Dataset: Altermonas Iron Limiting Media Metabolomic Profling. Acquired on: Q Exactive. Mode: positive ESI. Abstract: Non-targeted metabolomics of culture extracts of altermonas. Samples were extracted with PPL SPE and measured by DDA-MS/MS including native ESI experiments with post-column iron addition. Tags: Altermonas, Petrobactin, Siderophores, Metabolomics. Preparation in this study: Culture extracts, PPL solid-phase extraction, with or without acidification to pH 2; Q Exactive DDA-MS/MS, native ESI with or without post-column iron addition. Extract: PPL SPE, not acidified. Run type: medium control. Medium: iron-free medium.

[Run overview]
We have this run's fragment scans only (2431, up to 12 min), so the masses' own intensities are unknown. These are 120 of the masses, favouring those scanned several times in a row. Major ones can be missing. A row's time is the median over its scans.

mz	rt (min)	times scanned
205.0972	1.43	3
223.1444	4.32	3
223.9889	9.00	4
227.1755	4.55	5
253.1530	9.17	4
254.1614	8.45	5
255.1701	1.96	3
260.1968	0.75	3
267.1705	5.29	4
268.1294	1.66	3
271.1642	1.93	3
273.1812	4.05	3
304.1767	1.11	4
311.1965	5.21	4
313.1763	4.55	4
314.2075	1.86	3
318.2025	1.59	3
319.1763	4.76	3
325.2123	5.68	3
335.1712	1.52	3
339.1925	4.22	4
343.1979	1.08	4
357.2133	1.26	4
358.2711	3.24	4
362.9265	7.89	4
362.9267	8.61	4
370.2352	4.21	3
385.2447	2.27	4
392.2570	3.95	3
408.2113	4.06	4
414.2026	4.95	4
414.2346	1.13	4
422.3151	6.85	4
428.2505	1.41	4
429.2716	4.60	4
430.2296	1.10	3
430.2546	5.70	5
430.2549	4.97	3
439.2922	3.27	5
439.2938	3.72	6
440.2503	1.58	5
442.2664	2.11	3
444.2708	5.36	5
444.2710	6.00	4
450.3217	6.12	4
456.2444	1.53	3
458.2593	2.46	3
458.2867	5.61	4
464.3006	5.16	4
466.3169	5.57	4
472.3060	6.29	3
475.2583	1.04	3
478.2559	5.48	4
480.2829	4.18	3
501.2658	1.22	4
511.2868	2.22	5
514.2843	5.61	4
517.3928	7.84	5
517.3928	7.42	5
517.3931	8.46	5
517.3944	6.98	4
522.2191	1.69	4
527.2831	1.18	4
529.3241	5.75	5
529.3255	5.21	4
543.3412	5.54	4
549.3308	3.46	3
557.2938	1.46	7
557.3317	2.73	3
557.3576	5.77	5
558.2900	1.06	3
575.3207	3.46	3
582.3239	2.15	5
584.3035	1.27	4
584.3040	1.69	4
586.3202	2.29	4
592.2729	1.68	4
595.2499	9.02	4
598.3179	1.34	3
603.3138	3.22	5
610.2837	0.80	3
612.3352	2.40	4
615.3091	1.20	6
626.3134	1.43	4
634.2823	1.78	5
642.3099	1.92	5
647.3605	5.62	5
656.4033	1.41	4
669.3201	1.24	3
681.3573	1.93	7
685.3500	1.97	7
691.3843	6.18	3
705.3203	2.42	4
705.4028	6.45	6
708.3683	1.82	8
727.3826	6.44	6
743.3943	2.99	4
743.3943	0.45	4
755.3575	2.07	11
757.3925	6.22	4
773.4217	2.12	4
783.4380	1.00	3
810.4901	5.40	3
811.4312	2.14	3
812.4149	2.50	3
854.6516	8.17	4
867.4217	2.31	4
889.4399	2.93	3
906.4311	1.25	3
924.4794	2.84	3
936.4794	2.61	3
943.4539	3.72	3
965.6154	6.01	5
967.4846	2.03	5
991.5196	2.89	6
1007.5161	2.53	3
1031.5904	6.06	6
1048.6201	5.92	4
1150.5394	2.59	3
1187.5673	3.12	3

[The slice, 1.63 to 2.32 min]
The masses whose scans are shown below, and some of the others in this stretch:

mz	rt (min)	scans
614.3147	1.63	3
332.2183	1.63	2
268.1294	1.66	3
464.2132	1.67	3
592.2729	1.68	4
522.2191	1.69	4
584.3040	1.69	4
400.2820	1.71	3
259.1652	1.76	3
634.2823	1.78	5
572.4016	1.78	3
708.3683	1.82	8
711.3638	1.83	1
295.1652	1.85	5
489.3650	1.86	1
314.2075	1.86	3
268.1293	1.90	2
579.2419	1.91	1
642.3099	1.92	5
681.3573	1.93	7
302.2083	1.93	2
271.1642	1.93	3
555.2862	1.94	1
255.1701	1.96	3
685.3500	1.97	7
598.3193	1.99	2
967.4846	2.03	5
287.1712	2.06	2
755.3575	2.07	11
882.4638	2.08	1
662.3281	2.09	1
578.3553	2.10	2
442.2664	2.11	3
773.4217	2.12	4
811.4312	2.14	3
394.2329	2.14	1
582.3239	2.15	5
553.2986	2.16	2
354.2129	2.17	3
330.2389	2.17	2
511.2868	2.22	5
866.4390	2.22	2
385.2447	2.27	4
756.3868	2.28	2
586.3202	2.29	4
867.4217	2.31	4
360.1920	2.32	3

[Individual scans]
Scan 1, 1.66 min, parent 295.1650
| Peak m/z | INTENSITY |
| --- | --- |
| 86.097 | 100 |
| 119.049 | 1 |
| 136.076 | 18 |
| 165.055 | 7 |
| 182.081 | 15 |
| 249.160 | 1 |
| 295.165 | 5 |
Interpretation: Ion formula C15H23N2O4+; adduct and structure open. Estimated probability 1.00. Likely class: Carboxylic acids and derivatives.
Assigned peaks:
- 86.097 = C5H12N+
- 136.076 = C8H10NO+
- 165.055 = C9H9O3+
- 182.081 = C9H12NO3+
- 295.165 = C15H23N2O4+ precursor

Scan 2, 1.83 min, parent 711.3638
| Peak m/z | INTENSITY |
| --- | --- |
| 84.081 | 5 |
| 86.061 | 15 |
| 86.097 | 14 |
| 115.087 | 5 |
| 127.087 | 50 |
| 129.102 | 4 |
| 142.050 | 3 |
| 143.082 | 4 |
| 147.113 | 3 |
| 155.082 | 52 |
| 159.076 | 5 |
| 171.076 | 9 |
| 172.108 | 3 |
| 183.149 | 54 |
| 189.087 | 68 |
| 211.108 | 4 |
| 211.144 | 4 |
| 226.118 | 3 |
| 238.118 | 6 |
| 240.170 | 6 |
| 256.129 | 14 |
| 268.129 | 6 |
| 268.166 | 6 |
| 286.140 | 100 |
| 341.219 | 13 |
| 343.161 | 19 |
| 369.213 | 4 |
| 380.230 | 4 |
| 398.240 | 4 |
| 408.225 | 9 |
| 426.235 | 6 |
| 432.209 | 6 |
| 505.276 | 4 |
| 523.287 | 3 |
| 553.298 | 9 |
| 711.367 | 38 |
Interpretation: Small ions: 171.076 C7H11N2O3+, 159.076 C6H11N2O3+, 155.082 C7H11N2O2+, 127.087 C6H11N2O+, 86.097 C5H12N+, 86.061 C4H8NO+.

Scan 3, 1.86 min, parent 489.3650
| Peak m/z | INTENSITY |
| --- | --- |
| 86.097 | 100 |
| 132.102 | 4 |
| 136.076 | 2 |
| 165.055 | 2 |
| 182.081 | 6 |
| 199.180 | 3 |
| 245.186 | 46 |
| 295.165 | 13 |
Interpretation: Ion formula C24H49N4O6+; adduct and structure open. Estimated probability 0.98. Likely class: Carboxylic acids and derivatives.
Ranked candidates for C12H24N2O3 [2M+H]+:
- H-Leu-Ile-OH, CCC(C)C(NC(=O)C(N)CC(C)C)C(=O)O 0.27
- Leucylleucine, CC(C)CC(N)C(=O)NC(CC(C)C)C(=O)O 0.13
- Isoleucylisoleucine, CCC(C)C(N)C(=O)NC(C(=O)O)C(C)CC 0.11
- H-Ile-Leu-OH, CCC(C)C(N)C(=O)NC(CC(C)C)C(=O)O 0.09
- something else 0.40
Assigned peaks:
- 86.097 = C5H12N+
- 132.102 = C6H14NO2+
- 182.081 = C9H12NO3+
- 245.186 = C12H25N2O3+

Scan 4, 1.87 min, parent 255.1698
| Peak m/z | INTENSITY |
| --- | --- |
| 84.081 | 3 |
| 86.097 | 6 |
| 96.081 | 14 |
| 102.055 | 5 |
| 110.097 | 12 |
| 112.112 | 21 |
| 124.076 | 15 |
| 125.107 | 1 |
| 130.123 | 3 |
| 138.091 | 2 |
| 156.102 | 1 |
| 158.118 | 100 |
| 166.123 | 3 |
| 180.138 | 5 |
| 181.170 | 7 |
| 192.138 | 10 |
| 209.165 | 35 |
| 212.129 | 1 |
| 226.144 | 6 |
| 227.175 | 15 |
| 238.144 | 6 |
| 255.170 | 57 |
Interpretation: C13H23N2O3+; most likely C13H22N2O3 as [M+H]+. No structure assigned. Estimated probability 0.86. Likely class: Carboxylic acids and derivatives.
Assigned peaks:
- 86.097 = C5H12N+
- 96.081 = C6H10N+
- 102.055 = C4H8NO2+
- 110.097 = C7H12N+
- 112.112 = C7H14N+
- 124.076 = C7H10NO+
- 158.118 = C8H16NO2+ (loss of C5H7NO)
- 180.138 = C11H18NO+ (loss of C2H5NO2)
- 181.170 = C11H21N2+ (loss of C2H2O3)
- 192.138 = C12H18NO+ (loss of CH5NO2)
- 209.165 = C12H21N2O+ (loss of CH2O2)
- 226.144 = C12H20NO3+ (loss of CH3N)
- 227.175 = C12H23N2O2+ (loss of CO)
- 238.144 = C13H20NO3+ (loss of NH3)
- 255.170 = C13H23N2O3+ precursor

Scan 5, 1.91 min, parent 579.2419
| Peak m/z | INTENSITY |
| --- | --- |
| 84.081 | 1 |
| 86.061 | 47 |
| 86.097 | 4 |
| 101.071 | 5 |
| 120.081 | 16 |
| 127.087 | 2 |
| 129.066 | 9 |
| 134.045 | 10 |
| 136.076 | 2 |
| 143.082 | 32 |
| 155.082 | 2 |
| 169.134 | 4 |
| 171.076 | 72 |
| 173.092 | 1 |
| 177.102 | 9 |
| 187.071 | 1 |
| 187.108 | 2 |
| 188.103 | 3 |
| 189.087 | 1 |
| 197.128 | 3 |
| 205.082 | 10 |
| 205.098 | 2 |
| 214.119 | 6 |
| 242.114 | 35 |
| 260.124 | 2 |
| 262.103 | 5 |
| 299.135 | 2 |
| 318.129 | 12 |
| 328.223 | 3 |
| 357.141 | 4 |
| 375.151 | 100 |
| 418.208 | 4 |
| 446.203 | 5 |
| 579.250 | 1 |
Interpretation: C25H35N6O10+; most likely C25H34N6O10 as [M+H]+. No structure assigned. Estimated probability 0.91.
Ranked candidates for C25H34N6O10 [M+H]+:
- CC(NC(=O)CNC(=O)C1CC(O)CN1C(=O)C(Cc1ccccc1)NC(=O)CN)C(=O)NC(CC(=O)O)C(=O)O (in silico) 0.21
- something else 0.79
Assigned peaks:
- 86.061 = C4H8NO+
- 101.071 = C4H9N2O+
- 120.081 = C8H10N+
- 129.066 = C5H9N2O2+
- 134.045 = C4H8NO4+
- 143.082 = C6H11N2O2+
- 171.076 = C7H11N2O3+
- 177.102 = C10H13N2O+
- 205.082 = C7H13N2O5+
- 214.119 = C9H16N3O3+
- 242.114 = C10H16N3O4+
- 262.103 = C9H16N3O6+
- 375.151 = C14H23N4O8+

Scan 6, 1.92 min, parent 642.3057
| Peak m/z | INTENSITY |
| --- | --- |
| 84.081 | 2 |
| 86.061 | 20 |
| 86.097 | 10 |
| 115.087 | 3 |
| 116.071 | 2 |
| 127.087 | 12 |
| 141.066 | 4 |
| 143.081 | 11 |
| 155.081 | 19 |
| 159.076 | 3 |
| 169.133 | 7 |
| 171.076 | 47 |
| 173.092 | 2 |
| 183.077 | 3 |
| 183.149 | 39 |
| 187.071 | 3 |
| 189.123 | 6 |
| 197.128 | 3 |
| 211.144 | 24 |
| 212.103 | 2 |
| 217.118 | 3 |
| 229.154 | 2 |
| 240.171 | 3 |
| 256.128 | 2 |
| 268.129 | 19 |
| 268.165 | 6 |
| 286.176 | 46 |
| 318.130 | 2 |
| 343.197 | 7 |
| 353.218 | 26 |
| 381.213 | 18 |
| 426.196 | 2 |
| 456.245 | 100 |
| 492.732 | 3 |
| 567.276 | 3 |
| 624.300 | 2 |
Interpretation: C27H44N7O11+; most likely C27H43N7O11 as [M+H]+. No structure assigned. Estimated probability 0.93.
Assigned peaks:
- 86.061 = C4H8NO+
- 86.097 = C5H12N+
- 127.087 = C6H11N2O+
- 143.081 = C6H11N2O2+
- 155.081 = C7H11N2O2+
- 169.133 = C9H17N2O+
- 171.076 = C7H11N2O3+
- 183.149 = C10H19N2O+
- 189.123 = C8H17N2O3+
- 211.144 = C11H19N2O2+
- 268.129 = C12H18N3O4+
- 268.165 = C13H22N3O3+
- 286.176 = C13H24N3O4+

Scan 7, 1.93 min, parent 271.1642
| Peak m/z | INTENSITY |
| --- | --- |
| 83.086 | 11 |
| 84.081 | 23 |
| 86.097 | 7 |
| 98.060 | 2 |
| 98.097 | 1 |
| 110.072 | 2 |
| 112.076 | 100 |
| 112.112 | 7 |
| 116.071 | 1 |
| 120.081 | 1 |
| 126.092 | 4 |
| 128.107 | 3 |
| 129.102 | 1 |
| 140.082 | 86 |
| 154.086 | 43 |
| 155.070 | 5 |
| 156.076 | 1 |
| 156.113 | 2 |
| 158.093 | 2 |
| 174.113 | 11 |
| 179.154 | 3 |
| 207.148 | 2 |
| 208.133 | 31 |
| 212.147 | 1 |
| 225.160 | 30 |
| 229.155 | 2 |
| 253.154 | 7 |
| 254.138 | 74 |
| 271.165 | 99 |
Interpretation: C13H23N2O4+; most likely C13H22N2O4 as [M+H]+. No structure assigned. Estimated probability 0.94. Likely class: Carboxylic acids and derivatives.
Assigned peaks:
- 83.086 = C6H11+
- 84.081 = C5H10N+
- 86.097 = C5H12N+
- 112.076 = C6H10NO+
- 112.112 = C7H14N+
- 154.086 = C8H12NO2+
- 155.070 = C8H11O3+
- 174.113 = C8H16NO3+ (loss of C5H7NO)
- 208.133 = C12H18NO2+ (loss of CH5NO2)
- 225.160 = C12H21N2O2+ (loss of CH2O2)
- 253.154 = C13H21N2O3+ (loss of H2O)
- 254.138 = C13H20NO4+ (loss of NH3)
- 271.165 = C13H23N2O4+ precursor

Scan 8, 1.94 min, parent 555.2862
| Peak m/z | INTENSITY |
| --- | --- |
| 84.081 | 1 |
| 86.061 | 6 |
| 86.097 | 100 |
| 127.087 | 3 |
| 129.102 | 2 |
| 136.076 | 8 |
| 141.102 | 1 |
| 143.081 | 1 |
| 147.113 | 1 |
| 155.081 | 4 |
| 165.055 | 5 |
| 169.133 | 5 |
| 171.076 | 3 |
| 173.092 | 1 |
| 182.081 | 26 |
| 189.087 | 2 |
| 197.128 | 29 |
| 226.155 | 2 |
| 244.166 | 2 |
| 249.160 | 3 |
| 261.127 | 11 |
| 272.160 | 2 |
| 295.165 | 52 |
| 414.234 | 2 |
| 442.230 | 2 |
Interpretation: Ion formula C26H43N4O7S+; adduct and structure open. Estimated probability 0.95.
Assigned peaks:
- 86.061 = C4H8NO+
- 86.097 = C5H12N+
- 136.076 = C8H10NO+
- 165.055 = C9H9O3+
- 169.133 = C9H17N2O+
- 182.081 = C9H12NO3+
- 197.128 = C10H17N2O2+
- 295.165 = C15H23N2O4+

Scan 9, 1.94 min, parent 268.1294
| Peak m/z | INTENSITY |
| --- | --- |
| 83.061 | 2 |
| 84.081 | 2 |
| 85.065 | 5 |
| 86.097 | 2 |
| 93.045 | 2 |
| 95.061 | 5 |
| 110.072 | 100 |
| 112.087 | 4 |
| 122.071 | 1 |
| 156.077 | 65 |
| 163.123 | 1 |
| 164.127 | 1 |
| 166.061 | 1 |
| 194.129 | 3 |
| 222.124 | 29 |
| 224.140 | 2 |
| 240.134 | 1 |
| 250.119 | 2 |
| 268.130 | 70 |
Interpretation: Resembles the [M+H]+ spectrum of a known compound (CCC(=O)NC(Cc1c[nH]cn1)C(=O)O, m/z 212.1030); the precursor differs by +C3H4O. Formula C12H17N3O4, [M+H]+.
Assigned peaks:
- 83.061 = C4H7N2+
- 93.045 = C5H5N2+
- 95.061 = C5H7N2+
- 110.072 = C5H8N3+
- 112.087 = C5H10N3+
- 156.077 = C6H10N3O2+
- 222.124 = C11H16N3O2+ (loss of CH2O2)
- 250.119 = C12H16N3O3+ (loss of H2O)
- 268.130 = C12H18N3O4+ precursor

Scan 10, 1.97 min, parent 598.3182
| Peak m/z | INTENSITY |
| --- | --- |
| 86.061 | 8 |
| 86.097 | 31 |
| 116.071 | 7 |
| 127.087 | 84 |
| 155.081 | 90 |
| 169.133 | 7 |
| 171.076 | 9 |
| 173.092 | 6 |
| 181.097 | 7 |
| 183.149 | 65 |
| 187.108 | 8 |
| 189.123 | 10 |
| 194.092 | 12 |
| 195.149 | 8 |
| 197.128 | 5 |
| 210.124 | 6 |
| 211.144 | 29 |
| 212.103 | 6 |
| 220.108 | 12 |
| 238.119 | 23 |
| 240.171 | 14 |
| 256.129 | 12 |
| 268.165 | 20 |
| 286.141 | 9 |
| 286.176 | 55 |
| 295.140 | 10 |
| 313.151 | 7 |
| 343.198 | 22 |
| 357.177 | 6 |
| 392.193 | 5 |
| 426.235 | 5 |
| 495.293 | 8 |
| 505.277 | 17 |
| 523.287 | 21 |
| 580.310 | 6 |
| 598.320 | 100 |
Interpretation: C26H44N7O9+; most likely C26H43N7O9 as [M+H]+. No structure assigned. Estimated probability 0.93. Likely class: Polypeptides.
Assigned peaks:
- 86.061 = C4H8NO+
- 86.097 = C5H12N+
- 116.071 = C5H10NO2+
- 127.087 = C6H11N2O+
- 155.081 = C7H11N2O2+
- 169.133 = C9H17N2O+
- 171.076 = C7H11N2O3+
- 173.092 = C7H13N2O3+
- 181.097 = C9H13N2O2+
- 183.149 = C10H19N2O+
- 187.108 = C8H15N2O3+
- 189.123 = C8H17N2O3+
- 194.092 = C9H12N3O2+
- 195.149 = C11H19N2O+
- 197.128 = C10H17N2O2+
- 210.124 = C10H16N3O2+
- 211.144 = C11H19N2O2+
- 212.103 = C9H14N3O3+
- 220.108 = C11H14N3O2+
- 238.119 = C11H16N3O3+
- 240.171 = C12H22N3O2+
- 256.129 = C11H18N3O4+
- 268.165 = C13H22N3O3+
- 286.176 = C13H24N3O4+
- 357.177 = C15H25N4O6+
- 426.235 = C19H32N5O6+
- 495.293 = C23H39N6O6+
- 505.277 = C24H37N6O6+ (loss of C2H7NO3)
- 523.287 = C24H39N6O7+ (loss of C2H5NO2)
- 580.310 = C26H42N7O8+ (loss of H2O)
- 598.320 = C26H44N7O9+ precursor

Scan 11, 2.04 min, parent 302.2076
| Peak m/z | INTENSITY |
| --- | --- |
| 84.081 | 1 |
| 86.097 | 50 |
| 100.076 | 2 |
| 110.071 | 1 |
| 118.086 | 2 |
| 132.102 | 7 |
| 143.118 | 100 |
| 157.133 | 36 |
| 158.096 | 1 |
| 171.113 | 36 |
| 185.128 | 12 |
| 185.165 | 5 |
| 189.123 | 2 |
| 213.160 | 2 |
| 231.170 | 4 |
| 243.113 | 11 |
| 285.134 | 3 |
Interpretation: C14H28N3O4+; most likely C14H27N3O4 as [M+H]+. No structure assigned. Estimated probability 0.99.
Ranked candidates for C14H27N3O4 [M+H]+:
- Ala-Val-Leu, CC(C)CC(NC(=O)C(NC(=O)C(C)N)C(C)C)C(=O)O 0.09
- Ala-Val-Ile, CCC(C)C(NC(=O)C(NC(=O)C(C)N)C(C)C)C(=O)O 0.06
- something else 0.85
Assigned peaks:
- 86.097 = C5H12N+
- 132.102 = C6H14NO2+
- 143.118 = C7H15N2O+
- 157.133 = C8H17N2O+
- 171.113 = C8H15N2O2+
- 185.128 = C9H17N2O2+
- 185.165 = C10H21N2O+
- 231.170 = C11H23N2O3+ (loss of C3H5NO)

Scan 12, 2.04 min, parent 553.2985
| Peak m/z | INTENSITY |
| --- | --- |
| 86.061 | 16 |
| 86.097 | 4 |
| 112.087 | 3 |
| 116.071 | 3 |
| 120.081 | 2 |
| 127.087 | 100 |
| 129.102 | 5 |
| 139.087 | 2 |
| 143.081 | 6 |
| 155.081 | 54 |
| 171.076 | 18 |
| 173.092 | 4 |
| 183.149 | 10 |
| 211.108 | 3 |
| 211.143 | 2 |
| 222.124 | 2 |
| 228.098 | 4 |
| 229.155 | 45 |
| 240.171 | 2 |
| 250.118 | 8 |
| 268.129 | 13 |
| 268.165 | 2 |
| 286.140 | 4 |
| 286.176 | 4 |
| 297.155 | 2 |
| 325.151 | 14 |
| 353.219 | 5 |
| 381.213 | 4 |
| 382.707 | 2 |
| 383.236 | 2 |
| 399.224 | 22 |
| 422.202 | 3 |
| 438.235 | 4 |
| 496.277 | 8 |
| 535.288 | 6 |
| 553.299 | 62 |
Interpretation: C25H41N6O8+; most likely C25H40N6O8 as [M+H]+. No structure assigned. Estimated probability 0.99. Likely class: Polypeptides.
Ranked candidates for C25H40N6O8 [M+H]+:
- CCC(C)C(NC(=O)C1CCCN1C(=O)CNC(=O)C1CC(O)CN1C(=O)C1CCCN1C(=O)CN)C(=O)O (in silico) 0.09
- CC(C)CC(NC(=O)C1CCCN1C(=O)CNC(=O)C1CC(O)CN1C(=O)C1CCCN1C(=O)CN)C(=O)O (in silico) 0.03
- something else 0.88
Assigned peaks:
- 86.061 = C4H8NO+
- 86.097 = C5H12N+
- 127.087 = C6H11N2O+
- 129.102 = C6H13N2O+
- 143.081 = C6H11N2O2+
- 155.081 = C7H11N2O2+
- 171.076 = C7H11N2O3+
- 173.092 = C7H13N2O3+
- 183.149 = C10H19N2O+
- 228.098 = C9H14N3O4+
- 229.155 = C11H21N2O3+
- 250.118 = C12H16N3O3+
- 268.129 = C12H18N3O4+
- 286.176 = C13H24N3O4+
- 325.151 = C14H21N4O5+
- 399.224 = C18H31N4O6+
- 496.277 = C23H38N5O7+ (loss of C2H3NO)
- 535.288 = C25H39N6O7+ (loss of H2O)
- 553.299 = C25H41N6O8+ precursor

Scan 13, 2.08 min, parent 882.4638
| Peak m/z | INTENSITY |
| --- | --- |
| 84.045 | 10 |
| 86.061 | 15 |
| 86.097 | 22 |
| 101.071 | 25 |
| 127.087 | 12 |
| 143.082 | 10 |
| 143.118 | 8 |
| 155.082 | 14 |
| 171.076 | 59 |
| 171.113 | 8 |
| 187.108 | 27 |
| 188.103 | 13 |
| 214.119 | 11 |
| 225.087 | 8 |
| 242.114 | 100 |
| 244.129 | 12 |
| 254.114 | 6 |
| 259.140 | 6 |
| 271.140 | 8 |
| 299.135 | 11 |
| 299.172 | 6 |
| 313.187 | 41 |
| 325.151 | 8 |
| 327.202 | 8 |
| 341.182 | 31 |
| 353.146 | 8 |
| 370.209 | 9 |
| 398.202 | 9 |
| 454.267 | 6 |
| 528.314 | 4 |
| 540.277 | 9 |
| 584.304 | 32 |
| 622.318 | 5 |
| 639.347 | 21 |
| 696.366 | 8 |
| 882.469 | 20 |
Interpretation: Small ions: 171.076 C7H11N2O3+, 155.082 C7H11N2O2+, 143.118 C7H15N2O+, 143.082 C6H11N2O2+, 127.087 C6H11N2O+, 101.071 C4H9N2O+, 86.097 C5H12N+, 86.061 C4H8NO+, 84.045 C4H6NO+.

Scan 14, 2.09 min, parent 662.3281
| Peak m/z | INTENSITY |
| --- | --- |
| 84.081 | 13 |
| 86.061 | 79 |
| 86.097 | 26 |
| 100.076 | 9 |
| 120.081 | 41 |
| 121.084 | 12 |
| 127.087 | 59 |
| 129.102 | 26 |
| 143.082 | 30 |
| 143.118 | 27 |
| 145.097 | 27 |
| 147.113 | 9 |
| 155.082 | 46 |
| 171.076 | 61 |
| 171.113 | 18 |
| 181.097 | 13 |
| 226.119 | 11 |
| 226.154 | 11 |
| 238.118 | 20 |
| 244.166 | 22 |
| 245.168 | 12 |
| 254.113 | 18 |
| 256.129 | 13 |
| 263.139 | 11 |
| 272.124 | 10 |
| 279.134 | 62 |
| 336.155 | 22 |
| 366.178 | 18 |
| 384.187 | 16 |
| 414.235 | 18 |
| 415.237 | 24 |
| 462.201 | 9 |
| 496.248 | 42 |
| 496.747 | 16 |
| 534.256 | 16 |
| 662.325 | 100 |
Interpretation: Tentative formulas, best first: C33H48N3O11+, score 0.12. Small ions: 171.113 C8H15N2O2+, 171.076 C7H11N2O3+, 155.082 C7H11N2O2+, 147.113 C6H15N2O2+, 145.097 C6H13N2O2+, 143.118 C7H15N2O+, 143.082 C6H11N2O2+, 129.102 C6H13N2O+, 127.087 C6H11N2O+, 120.081 C8H10N+, 100.076 C5H10NO+, 86.097 C5H12N+, 86.061 C4H8NO+, 84.081 C5H10N+.

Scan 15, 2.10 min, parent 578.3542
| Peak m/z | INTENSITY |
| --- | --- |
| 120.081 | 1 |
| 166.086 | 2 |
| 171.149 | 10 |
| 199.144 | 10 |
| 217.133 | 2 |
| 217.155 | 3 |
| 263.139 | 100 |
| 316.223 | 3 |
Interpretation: Not annotated.

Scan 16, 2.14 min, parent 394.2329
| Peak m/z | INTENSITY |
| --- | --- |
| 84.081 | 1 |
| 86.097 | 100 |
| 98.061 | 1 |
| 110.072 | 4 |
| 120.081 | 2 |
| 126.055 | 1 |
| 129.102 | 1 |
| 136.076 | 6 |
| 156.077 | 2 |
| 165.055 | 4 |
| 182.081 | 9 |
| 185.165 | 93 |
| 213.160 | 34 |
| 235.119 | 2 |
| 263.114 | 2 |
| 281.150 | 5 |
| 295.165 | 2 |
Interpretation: [M+H]+ of C20H31N3O5; a weak lead is Leu-Val-Tyr, CC(C)CC(N)C(=O)NC(C(=O)NC(Cc1ccc(O)cc1)C(=O)O)C(C)C or something close to it. Estimated probability 0.52. Likely class: Polypeptides.
Ranked candidates for C20H31N3O5 [M+H]+:
- Leu-Val-Tyr, CC(C)CC(N)C(=O)NC(C(=O)NC(Cc1ccc(O)cc1)C(=O)O)C(C)C 0.41
- Ile-Val-Tyr, CCC(C)C(N)C(=O)NC(C(=O)NC(Cc1ccc(O)cc1)C(=O)O)C(C)C 0.12
- something else 0.47
Assigned peaks:
- 86.097 = C5H12N+
- 110.072 = C5H8N3+
- 136.076 = C8H10NO+
- 165.055 = C9H9O3+
- 182.081 = C9H12NO3+
- 185.165 = C10H21N2O+
- 213.160 = C11H21N2O2+
- 281.150 = C14H21N2O4+

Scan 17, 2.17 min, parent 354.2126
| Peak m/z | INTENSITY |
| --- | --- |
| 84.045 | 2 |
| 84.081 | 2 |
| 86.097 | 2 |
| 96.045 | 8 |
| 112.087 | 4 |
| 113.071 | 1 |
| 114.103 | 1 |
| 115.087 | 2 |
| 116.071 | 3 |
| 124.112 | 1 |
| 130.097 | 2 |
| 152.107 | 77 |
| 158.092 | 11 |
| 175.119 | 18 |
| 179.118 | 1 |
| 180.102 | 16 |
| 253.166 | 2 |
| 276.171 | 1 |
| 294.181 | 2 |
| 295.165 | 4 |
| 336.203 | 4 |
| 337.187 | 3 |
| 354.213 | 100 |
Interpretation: C16H28N5O4+; most likely C16H27N5O4 as [M+H]+. No structure assigned. Estimated probability 0.95. Likely class: Carboxylic acids and derivatives.
Assigned peaks:
- 96.045 = C5H6NO+
- 112.087 = C5H10N3+
- 116.071 = C5H10NO2+
- 152.107 = C9H14NO+
- 158.092 = C6H12N3O2+
- 175.119 = C6H15N4O2+
- 180.102 = C10H14NO2+
- 295.165 = C15H23N2O4+ (loss of CH5N3)
- 336.203 = C16H26N5O3+ (loss of H2O)
- 354.213 = C16H28N5O4+ precursor

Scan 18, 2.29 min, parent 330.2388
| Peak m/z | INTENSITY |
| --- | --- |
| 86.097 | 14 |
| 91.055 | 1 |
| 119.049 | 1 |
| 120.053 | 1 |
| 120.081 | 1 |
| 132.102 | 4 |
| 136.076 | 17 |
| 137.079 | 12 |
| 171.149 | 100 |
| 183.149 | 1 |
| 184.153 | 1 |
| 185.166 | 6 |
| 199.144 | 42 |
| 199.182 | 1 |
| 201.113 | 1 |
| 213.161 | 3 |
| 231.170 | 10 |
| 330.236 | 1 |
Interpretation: C16H32N3O4+; most likely C16H31N3O4 as [M+H]+. No structure assigned. Estimated probability 0.98.
Ranked candidates for C16H31N3O4 [M+H]+:
- Val-Val-Ile, CCC(C)C(NC(=O)C(NC(=O)C(N)C(C)C)C(C)C)C(=O)O 0.20
- Val-Val-Leu, CC(C)CC(NC(=O)C(NC(=O)C(N)C(C)C)C(C)C)C(=O)O 0.16
- something else 0.64
Assigned peaks:
- 86.097 = C5H12N+
- 136.076 = C8H10NO+
- 171.149 = C9H19N2O+
- 185.166 = C10H21N2O+
- 199.144 = C10H19N2O2+
- 231.170 = C11H23N2O3+ (loss of C5H9NO)
- 330.236 = C16H32N3O4+ precursor

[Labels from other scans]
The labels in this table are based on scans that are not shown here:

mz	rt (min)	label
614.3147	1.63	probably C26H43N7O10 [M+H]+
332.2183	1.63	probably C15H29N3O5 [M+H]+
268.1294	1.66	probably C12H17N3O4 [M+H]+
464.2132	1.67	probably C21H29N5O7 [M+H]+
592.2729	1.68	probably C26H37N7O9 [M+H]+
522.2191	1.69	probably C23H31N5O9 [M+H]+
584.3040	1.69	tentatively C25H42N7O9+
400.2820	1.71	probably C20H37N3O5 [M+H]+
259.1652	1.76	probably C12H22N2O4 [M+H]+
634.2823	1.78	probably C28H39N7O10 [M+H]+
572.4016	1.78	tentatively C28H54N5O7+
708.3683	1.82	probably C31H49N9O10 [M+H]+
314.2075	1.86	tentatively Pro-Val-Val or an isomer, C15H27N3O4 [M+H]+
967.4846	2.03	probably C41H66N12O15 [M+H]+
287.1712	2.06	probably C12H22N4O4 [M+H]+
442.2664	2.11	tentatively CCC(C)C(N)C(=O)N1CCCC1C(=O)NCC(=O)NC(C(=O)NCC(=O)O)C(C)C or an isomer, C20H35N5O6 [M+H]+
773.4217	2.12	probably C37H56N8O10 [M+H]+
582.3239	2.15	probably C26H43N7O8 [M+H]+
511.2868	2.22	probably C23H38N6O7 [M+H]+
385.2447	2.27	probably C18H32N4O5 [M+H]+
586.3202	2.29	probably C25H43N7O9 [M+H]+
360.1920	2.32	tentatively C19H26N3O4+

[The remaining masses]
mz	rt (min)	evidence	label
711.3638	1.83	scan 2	unknown
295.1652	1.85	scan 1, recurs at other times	C15H23N2O4+ (perhaps background, or a peak's tail)
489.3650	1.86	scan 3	C24H49N4O6+
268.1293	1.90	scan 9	probably C12H17N3O4 [M+H]+
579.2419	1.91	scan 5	probably C25H34N6O10 [M+H]+
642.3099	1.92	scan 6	probably C27H43N7O11 [M+H]+
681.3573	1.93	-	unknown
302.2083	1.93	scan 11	probably C14H27N3O4 [M+H]+
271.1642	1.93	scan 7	probably C13H22N2O4 [M+H]+
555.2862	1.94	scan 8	C26H43N4O7S+
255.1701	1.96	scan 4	probably C13H22N2O3 [M+H]+
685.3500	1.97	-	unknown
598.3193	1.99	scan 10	probably C26H43N7O9 [M+H]+
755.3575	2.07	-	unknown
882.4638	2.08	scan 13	unknown
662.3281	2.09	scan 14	unknown
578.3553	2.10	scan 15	unknown
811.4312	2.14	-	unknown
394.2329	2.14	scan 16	tentatively Leu-Val-Tyr or an isomer, C20H31N3O5 [M+H]+
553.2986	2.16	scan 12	probably C25H40N6O8 [M+H]+
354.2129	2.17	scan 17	probably C16H27N5O4 [M+H]+
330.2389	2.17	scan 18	probably C16H31N3O4 [M+H]+
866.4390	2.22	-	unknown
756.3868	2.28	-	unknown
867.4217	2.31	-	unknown